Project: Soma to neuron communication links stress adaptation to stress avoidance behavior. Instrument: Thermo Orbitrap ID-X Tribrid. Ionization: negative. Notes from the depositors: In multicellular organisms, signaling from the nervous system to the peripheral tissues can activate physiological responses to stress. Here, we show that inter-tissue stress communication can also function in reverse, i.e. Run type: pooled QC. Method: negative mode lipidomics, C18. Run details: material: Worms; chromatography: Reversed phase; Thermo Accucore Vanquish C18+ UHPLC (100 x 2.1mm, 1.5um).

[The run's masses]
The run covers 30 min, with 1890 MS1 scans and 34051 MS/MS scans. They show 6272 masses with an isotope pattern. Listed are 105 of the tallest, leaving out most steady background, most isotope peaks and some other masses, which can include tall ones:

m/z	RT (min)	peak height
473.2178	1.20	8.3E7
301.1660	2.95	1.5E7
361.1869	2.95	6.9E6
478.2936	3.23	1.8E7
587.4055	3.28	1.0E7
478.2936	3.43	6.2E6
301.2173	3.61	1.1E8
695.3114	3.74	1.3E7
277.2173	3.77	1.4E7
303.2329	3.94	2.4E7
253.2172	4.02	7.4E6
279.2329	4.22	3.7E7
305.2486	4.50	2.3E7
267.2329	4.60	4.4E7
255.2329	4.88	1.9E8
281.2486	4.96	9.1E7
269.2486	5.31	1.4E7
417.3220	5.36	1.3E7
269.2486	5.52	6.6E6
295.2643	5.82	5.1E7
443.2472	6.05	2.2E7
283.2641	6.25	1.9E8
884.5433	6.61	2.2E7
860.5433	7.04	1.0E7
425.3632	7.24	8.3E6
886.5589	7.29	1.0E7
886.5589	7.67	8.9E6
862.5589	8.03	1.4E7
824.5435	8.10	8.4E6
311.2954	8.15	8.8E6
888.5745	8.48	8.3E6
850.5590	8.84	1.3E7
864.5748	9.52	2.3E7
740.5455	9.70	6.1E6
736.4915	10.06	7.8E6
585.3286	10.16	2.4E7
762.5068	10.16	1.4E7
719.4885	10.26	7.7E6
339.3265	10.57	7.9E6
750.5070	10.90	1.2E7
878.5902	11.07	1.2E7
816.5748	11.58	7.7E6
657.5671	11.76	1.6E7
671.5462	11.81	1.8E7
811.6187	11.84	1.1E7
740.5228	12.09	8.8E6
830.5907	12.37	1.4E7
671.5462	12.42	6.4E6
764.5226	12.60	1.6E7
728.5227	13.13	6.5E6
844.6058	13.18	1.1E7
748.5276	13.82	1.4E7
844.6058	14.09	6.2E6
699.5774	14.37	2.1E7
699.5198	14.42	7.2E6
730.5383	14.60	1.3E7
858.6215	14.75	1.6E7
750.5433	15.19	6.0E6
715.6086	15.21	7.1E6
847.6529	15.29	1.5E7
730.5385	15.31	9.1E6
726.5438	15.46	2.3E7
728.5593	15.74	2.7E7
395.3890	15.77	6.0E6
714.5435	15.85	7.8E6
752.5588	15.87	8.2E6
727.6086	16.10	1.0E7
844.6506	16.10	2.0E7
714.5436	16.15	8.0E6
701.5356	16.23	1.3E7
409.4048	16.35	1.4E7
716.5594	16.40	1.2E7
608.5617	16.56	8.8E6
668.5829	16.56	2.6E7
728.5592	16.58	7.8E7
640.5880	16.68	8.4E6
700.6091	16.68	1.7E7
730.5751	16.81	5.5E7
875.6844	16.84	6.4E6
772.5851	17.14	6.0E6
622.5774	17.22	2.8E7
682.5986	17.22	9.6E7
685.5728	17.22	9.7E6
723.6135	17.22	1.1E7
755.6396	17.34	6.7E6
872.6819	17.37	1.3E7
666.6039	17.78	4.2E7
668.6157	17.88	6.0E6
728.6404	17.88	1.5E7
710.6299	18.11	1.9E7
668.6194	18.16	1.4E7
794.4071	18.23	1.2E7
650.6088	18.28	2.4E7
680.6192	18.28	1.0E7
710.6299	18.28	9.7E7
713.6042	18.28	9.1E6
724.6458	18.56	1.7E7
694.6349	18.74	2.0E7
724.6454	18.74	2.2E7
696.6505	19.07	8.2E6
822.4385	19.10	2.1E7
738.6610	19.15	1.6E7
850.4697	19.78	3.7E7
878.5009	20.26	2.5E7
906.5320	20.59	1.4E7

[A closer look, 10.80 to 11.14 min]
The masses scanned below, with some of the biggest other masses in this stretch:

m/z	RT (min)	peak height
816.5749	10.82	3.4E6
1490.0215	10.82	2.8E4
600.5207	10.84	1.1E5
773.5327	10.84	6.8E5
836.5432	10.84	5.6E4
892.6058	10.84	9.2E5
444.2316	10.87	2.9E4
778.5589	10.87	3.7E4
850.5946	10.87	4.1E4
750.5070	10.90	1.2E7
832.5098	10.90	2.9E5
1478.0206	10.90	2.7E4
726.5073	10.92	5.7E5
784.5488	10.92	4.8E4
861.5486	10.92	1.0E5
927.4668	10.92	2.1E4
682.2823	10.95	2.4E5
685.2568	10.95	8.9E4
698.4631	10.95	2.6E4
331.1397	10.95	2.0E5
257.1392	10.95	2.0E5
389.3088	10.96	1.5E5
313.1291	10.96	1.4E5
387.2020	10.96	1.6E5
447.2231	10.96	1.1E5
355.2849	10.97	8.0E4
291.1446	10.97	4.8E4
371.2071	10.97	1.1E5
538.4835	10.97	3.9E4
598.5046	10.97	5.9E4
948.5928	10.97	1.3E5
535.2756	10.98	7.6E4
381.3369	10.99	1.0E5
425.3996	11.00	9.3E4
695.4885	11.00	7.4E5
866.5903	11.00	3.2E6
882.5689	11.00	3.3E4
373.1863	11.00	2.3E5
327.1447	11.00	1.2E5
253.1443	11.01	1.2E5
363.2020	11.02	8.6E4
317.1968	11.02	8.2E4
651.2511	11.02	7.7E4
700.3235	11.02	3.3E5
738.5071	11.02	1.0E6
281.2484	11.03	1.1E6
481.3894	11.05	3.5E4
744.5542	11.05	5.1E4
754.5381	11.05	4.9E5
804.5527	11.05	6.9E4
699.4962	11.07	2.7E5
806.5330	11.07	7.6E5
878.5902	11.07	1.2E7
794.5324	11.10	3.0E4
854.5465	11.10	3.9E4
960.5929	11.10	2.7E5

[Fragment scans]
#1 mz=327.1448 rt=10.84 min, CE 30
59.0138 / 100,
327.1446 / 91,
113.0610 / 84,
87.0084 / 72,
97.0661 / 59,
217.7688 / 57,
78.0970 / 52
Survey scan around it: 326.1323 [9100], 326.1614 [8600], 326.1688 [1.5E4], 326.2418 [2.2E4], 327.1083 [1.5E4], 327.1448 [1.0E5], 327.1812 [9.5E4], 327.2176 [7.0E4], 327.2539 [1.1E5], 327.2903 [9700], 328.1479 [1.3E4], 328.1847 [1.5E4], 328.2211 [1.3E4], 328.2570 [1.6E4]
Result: Tentative composition C16H23O7-. This ion alone may not settle the call. Confidence 0.82. The spectrum may be mixed.
Annotated peaks: 59.0138: C2H3O2-; 87.0084: C3H3O3-; 97.0661: C6H9O-; 113.0610: C6H9O2-; 327.1446: C16H23O7- (precursor)

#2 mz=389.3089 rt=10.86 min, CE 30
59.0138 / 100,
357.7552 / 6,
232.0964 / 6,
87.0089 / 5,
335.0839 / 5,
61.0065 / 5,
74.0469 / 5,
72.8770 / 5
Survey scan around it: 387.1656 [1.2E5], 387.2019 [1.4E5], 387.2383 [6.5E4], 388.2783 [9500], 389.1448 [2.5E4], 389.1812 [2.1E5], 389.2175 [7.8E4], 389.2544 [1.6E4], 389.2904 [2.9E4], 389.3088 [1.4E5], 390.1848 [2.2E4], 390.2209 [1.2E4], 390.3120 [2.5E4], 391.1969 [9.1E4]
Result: Candidate ion formulas, none certain: C22H45O3S-, score 0.29. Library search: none. The spectrum may be mixed.

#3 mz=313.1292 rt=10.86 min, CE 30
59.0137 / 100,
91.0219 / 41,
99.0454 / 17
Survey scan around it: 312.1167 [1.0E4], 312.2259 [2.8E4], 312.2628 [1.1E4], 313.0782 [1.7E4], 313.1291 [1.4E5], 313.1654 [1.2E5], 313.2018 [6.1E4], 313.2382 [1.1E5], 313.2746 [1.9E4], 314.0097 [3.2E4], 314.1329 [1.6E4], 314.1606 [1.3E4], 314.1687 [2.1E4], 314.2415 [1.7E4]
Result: Tentative composition C15H21O7-. A better scan would help confirm this. Confidence 0.83. The spectrum may be mixed.
Annotated peaks: 59.0137: C2H3O2-; 99.0454: C5H7O2-

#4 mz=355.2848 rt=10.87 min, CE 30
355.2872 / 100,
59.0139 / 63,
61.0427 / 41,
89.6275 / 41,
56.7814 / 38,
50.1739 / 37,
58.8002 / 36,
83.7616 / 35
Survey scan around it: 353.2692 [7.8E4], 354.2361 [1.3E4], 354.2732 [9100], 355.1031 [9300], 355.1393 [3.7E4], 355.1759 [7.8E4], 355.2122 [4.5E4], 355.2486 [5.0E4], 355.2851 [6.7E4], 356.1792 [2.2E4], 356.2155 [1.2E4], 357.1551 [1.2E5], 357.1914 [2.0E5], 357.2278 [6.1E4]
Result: The ion is C21H39O4-. A better scan would help confirm this. Much of the strong signal is not assigned to this ion. The spectrum may be mixed.

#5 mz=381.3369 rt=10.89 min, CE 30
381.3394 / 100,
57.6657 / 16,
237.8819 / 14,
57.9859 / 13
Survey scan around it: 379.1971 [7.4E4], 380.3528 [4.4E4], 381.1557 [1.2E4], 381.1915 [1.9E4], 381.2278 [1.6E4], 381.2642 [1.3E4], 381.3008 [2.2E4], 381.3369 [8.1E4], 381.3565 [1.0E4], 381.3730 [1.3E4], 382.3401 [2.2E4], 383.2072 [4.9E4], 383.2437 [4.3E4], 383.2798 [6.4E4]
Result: The ion is C24H45O3-. A better scan would help confirm this. The spectrum may be mixed.

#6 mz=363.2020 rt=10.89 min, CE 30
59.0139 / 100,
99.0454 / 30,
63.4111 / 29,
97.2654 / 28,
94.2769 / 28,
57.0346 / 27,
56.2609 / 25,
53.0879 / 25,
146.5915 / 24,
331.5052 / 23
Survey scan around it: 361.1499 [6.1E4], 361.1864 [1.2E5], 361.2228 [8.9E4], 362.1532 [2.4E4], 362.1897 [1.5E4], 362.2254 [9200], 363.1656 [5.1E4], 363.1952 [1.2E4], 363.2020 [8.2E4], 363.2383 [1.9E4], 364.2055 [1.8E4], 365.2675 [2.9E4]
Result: The ion is C17H31O8-. Much of the strong signal is not assigned to this ion.

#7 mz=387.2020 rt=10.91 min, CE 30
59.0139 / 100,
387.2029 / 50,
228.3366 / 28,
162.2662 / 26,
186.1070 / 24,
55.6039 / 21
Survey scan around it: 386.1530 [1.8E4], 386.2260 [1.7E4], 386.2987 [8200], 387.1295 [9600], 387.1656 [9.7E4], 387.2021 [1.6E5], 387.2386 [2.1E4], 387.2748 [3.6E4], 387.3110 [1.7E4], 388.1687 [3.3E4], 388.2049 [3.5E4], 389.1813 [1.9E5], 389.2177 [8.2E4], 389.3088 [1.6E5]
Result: The ion is C19H31O8-. A better scan would help confirm this. Confidence 0.97. The spectrum may be mixed.
Annotated peaks: 59.0139: C2H3O2-; 387.2029: C19H31O8- (precursor)

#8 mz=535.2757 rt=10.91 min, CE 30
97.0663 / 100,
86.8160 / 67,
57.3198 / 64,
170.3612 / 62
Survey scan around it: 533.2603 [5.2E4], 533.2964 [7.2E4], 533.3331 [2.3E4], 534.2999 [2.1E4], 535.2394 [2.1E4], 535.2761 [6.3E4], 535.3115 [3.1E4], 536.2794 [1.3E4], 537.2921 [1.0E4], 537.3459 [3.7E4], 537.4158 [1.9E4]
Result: Tentative composition C25H43O12-. This ion alone may not settle the call. Much of the strong signal is not assigned to this ion.

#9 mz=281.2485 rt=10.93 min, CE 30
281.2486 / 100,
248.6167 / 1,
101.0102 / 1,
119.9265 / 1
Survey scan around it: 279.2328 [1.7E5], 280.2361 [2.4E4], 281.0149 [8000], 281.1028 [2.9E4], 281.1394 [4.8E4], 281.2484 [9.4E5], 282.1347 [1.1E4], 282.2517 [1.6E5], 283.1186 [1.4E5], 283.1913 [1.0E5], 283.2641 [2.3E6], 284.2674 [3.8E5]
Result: Tentative composition C18H33O2-. A better scan would help confirm this.

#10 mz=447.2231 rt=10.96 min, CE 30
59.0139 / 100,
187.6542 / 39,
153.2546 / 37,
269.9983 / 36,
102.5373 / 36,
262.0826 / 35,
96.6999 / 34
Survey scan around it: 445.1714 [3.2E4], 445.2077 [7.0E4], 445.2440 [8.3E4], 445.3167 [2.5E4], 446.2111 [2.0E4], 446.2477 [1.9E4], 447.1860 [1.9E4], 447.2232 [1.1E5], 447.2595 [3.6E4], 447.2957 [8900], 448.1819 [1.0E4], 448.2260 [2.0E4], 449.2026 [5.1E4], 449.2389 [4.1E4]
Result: Tentative composition C21H35O10-. Much of the strong signal is not assigned to this ion.

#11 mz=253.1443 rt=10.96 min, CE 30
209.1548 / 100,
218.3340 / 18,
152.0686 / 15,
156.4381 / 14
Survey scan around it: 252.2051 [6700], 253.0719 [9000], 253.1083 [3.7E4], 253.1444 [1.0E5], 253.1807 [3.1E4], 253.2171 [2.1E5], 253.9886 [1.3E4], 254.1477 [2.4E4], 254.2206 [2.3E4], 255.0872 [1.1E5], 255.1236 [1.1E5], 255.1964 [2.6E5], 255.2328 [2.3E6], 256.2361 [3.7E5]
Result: Ion C14H21O4-, likely [M-H]- of C14H22O4; structure open. A better scan would help confirm this. Confidence 0.73. The spectrum may be mixed.
Structure candidates for C14H22O4 [M-H]-, most likely first: 0.23 C=C1C(=O)OC(CCCCCCCC)C1C(=O)O; 0.03 4-methyl-2-octyl-5-oxo-2H-furan-3-carboxylic acid, CCCCCCCCC1OC(=O)C(C)=C1C(=O)O; 0.74 something else
Annotated peaks: 209.1548: C13H21O2- loss of CO2

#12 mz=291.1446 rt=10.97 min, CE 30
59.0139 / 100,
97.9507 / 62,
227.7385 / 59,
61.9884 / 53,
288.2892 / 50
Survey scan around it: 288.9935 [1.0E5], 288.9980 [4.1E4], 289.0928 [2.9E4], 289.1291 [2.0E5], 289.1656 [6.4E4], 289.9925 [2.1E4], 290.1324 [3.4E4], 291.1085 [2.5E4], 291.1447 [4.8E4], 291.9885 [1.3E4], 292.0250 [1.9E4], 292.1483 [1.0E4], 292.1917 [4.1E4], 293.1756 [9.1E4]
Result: Tentative composition C13H23O7-. Much of the strong signal is not assigned to this ion.

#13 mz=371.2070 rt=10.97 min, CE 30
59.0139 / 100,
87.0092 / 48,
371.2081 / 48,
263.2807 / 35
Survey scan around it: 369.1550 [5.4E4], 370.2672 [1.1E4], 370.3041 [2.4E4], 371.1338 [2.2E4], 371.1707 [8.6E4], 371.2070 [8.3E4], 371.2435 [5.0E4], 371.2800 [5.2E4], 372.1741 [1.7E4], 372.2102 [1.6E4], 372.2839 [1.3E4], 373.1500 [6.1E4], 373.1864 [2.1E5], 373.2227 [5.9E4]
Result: The ion is C19H31O7-. Confidence 0.99.
Annotated peaks: 59.0139: C2H3O2-; 87.0092: C3H3O3-; 371.2081: C19H31O7- (precursor)

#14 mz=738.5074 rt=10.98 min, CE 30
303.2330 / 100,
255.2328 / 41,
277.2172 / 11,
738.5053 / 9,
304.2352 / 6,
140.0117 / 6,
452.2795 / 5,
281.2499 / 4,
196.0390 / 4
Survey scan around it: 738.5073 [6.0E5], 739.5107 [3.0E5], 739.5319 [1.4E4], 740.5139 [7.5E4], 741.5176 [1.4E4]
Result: The fragments point to phosphatidylethanolamine: PE 16:0_20:4, C41H74NO8P, [M-H]-.
Annotated peaks: 140.0117: C2H7NO4P-; 255.2328: C16H31O2-; 277.2172: C18H29O2-; 303.2330: C20H31O2-; 738.5053: C41H73NO8P- (precursor)

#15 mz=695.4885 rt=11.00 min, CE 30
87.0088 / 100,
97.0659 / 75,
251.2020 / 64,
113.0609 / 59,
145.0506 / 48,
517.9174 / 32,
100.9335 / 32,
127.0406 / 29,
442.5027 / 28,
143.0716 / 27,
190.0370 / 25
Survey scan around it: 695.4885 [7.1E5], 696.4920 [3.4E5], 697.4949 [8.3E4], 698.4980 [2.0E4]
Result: Candidate ion formulas, none certain: C43H67O7-, score 0.83. The first would be C43H68O7 as [M-H]-. Under C43H67O7-: fragment formulas: 251.2020 C16H27O2-, 145.0506 C6H9O4-, 143.0716 C7H11O3-, 127.0406 C6H7O3-, 113.0609 C6H9O2-, 97.0659 C6H9O-, 87.0088 C3H3O3-. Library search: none.

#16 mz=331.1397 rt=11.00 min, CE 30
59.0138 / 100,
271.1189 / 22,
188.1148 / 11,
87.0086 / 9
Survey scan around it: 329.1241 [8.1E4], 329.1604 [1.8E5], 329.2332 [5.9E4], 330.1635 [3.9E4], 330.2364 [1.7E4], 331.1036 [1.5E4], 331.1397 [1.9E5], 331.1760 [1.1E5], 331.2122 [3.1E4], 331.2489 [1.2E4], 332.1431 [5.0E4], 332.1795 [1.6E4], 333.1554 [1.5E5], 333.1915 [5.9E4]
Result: The ion is C15H23O8-. Confidence 0.99.
Annotated peaks: 59.0138: C2H3O2-; 87.0086: C3H3O3-; 271.1189: C13H19O6- loss of C2H4O2

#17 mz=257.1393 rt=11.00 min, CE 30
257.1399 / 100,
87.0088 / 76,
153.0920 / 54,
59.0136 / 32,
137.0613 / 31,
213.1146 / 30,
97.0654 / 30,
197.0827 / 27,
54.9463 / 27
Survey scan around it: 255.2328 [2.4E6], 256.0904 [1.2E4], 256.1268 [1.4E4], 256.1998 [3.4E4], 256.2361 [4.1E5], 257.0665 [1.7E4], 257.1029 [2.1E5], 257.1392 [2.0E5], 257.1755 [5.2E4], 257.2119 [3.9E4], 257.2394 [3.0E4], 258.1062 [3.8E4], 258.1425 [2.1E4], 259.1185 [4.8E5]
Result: The ion is C13H21O5-. Confidence 1.00.
Annotated peaks: 59.0136: C2H3O2-; 87.0088: C3H3O3-; 97.0654: C6H9O-; 137.0613: C8H9O2-; 153.0920: C9H13O2-; 197.0827: C10H13O4- loss of C3H8O; 257.1399: C13H21O5- (precursor)

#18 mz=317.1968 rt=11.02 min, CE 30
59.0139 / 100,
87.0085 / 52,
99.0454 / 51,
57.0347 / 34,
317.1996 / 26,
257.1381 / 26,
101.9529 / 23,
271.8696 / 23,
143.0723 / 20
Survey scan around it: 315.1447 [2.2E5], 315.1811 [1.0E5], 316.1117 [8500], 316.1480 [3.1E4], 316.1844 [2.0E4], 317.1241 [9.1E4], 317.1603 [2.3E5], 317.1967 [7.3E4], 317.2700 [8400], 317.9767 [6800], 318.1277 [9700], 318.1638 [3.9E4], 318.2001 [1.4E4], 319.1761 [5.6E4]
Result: The ion is C16H29O6-. Confidence 0.98.
Annotated peaks: 57.0347: C3H5O-; 59.0139: C2H3O2-; 87.0085: C3H3O3-; 99.0454: C5H7O2-; 317.1996: C16H29O6- (precursor)

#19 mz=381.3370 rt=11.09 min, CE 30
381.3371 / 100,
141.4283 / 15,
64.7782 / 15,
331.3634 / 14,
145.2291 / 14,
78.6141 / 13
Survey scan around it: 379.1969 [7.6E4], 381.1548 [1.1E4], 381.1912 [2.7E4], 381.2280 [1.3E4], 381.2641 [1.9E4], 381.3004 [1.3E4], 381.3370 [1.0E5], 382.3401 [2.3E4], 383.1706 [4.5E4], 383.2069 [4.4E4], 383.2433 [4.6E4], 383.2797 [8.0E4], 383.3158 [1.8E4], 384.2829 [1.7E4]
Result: Tentative composition C24H45O3-. A better scan would help confirm this.

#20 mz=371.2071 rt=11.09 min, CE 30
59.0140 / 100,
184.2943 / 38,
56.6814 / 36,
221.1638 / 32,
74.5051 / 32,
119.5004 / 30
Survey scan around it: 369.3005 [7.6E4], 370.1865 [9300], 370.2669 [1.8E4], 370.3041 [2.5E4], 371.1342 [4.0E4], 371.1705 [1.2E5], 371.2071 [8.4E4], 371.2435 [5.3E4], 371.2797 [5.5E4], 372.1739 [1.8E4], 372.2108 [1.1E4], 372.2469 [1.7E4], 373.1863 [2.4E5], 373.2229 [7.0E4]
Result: The ion is C19H31O7-. A better scan would help confirm this. Much of the strong signal is not assigned to this ion. The spectrum may be mixed.

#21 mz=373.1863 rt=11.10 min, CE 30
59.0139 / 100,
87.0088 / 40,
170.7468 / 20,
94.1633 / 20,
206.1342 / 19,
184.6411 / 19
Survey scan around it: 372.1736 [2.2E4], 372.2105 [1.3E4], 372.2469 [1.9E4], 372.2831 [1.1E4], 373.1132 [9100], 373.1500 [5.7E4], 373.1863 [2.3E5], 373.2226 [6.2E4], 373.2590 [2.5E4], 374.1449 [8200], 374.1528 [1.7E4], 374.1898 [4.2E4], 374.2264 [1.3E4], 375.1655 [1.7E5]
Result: The ion is C18H29O8-. Confidence 0.91.
Annotated peaks: 59.0139: C2H3O2-; 87.0088: C3H3O3-

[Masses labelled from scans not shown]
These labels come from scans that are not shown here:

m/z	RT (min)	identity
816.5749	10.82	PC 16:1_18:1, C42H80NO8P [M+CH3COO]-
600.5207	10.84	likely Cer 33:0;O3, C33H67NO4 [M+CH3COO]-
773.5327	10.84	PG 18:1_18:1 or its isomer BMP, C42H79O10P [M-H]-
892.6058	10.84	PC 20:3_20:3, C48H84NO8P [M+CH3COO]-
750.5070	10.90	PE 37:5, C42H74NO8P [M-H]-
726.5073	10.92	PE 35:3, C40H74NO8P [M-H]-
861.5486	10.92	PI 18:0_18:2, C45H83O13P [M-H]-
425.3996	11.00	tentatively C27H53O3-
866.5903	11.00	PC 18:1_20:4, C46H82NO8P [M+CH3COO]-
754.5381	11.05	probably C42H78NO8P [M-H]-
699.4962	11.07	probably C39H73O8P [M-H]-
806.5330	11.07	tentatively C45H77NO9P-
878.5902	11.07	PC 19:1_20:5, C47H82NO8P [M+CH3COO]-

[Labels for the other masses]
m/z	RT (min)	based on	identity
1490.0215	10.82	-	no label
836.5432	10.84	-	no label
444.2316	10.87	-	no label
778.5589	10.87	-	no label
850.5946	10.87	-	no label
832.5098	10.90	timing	probably [M-H+CH3COONa]- of the molecule that gives 750.5070 (PE 37:5)
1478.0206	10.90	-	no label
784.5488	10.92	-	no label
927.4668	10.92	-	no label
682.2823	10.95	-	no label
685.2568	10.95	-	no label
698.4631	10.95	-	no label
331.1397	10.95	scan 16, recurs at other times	C15H23O8- (perhaps background, or a peak's tail)
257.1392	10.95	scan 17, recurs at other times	C13H21O5- (perhaps background, or a peak's tail)
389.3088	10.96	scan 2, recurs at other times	no label (perhaps background, or a peak's tail)
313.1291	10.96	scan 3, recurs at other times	tentatively C15H21O7- (the spectrum may be mixed) (perhaps background, or a peak's tail)
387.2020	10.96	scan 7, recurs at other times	probably C19H31O8- (the spectrum may be mixed) (perhaps background, or a peak's tail)
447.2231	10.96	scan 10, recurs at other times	tentatively C21H35O10- (the spectrum may be mixed) (perhaps background, or a peak's tail)
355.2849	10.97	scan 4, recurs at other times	probably C21H39O4- (the spectrum may be mixed) (perhaps background, or a peak's tail)
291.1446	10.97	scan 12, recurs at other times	tentatively C13H23O7- (the spectrum may be mixed) (perhaps background, or a peak's tail)
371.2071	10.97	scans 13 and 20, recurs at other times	C19H31O7- (perhaps background, or a peak's tail)
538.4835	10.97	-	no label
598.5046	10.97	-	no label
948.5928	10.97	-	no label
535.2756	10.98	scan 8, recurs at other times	tentatively C25H43O12- (the spectrum may be mixed) (perhaps background, or a peak's tail)
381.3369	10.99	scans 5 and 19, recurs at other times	probably C24H45O3- (the spectrum may be mixed) (perhaps background, or a peak's tail)
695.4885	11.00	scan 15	no label
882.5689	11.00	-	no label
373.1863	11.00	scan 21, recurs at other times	C18H29O8- (perhaps background, or a peak's tail)
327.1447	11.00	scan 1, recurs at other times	tentatively C16H23O7- (the spectrum may be mixed) (perhaps background, or a peak's tail)
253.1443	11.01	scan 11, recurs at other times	probably C14H22O4 [M-H]- (the spectrum may be mixed) (perhaps background, or a peak's tail)
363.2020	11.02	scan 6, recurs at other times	probably C17H31O8- (the spectrum may be mixed) (perhaps background, or a peak's tail)
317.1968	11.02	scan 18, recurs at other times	C16H29O6- (perhaps background, or a peak's tail)
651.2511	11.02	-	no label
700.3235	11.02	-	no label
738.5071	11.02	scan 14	PE 16:0_20:4, C41H74NO8P [M-H]-
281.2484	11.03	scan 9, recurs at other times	tentatively C18H33O2- (perhaps background, or a peak's tail)
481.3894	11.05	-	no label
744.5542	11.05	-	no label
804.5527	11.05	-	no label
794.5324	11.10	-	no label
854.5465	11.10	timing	probably [M+Cl]- of the molecule that gives 878.5902 (PC 19:1_20:5)
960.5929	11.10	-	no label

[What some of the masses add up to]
- At 10.90 min, 2 masses probably come from one molecule, PE 37:5 (C42H74NO8P): 750.5070 [M-H]- and 832.5098 [M-H+CH3COONa]-.
- At 11.07 min, 2 masses probably come from one molecule, PC 19:1_20:5 (C47H82NO8P): 878.5902 [M+CH3COO]- and 854.5465 [M+Cl]-.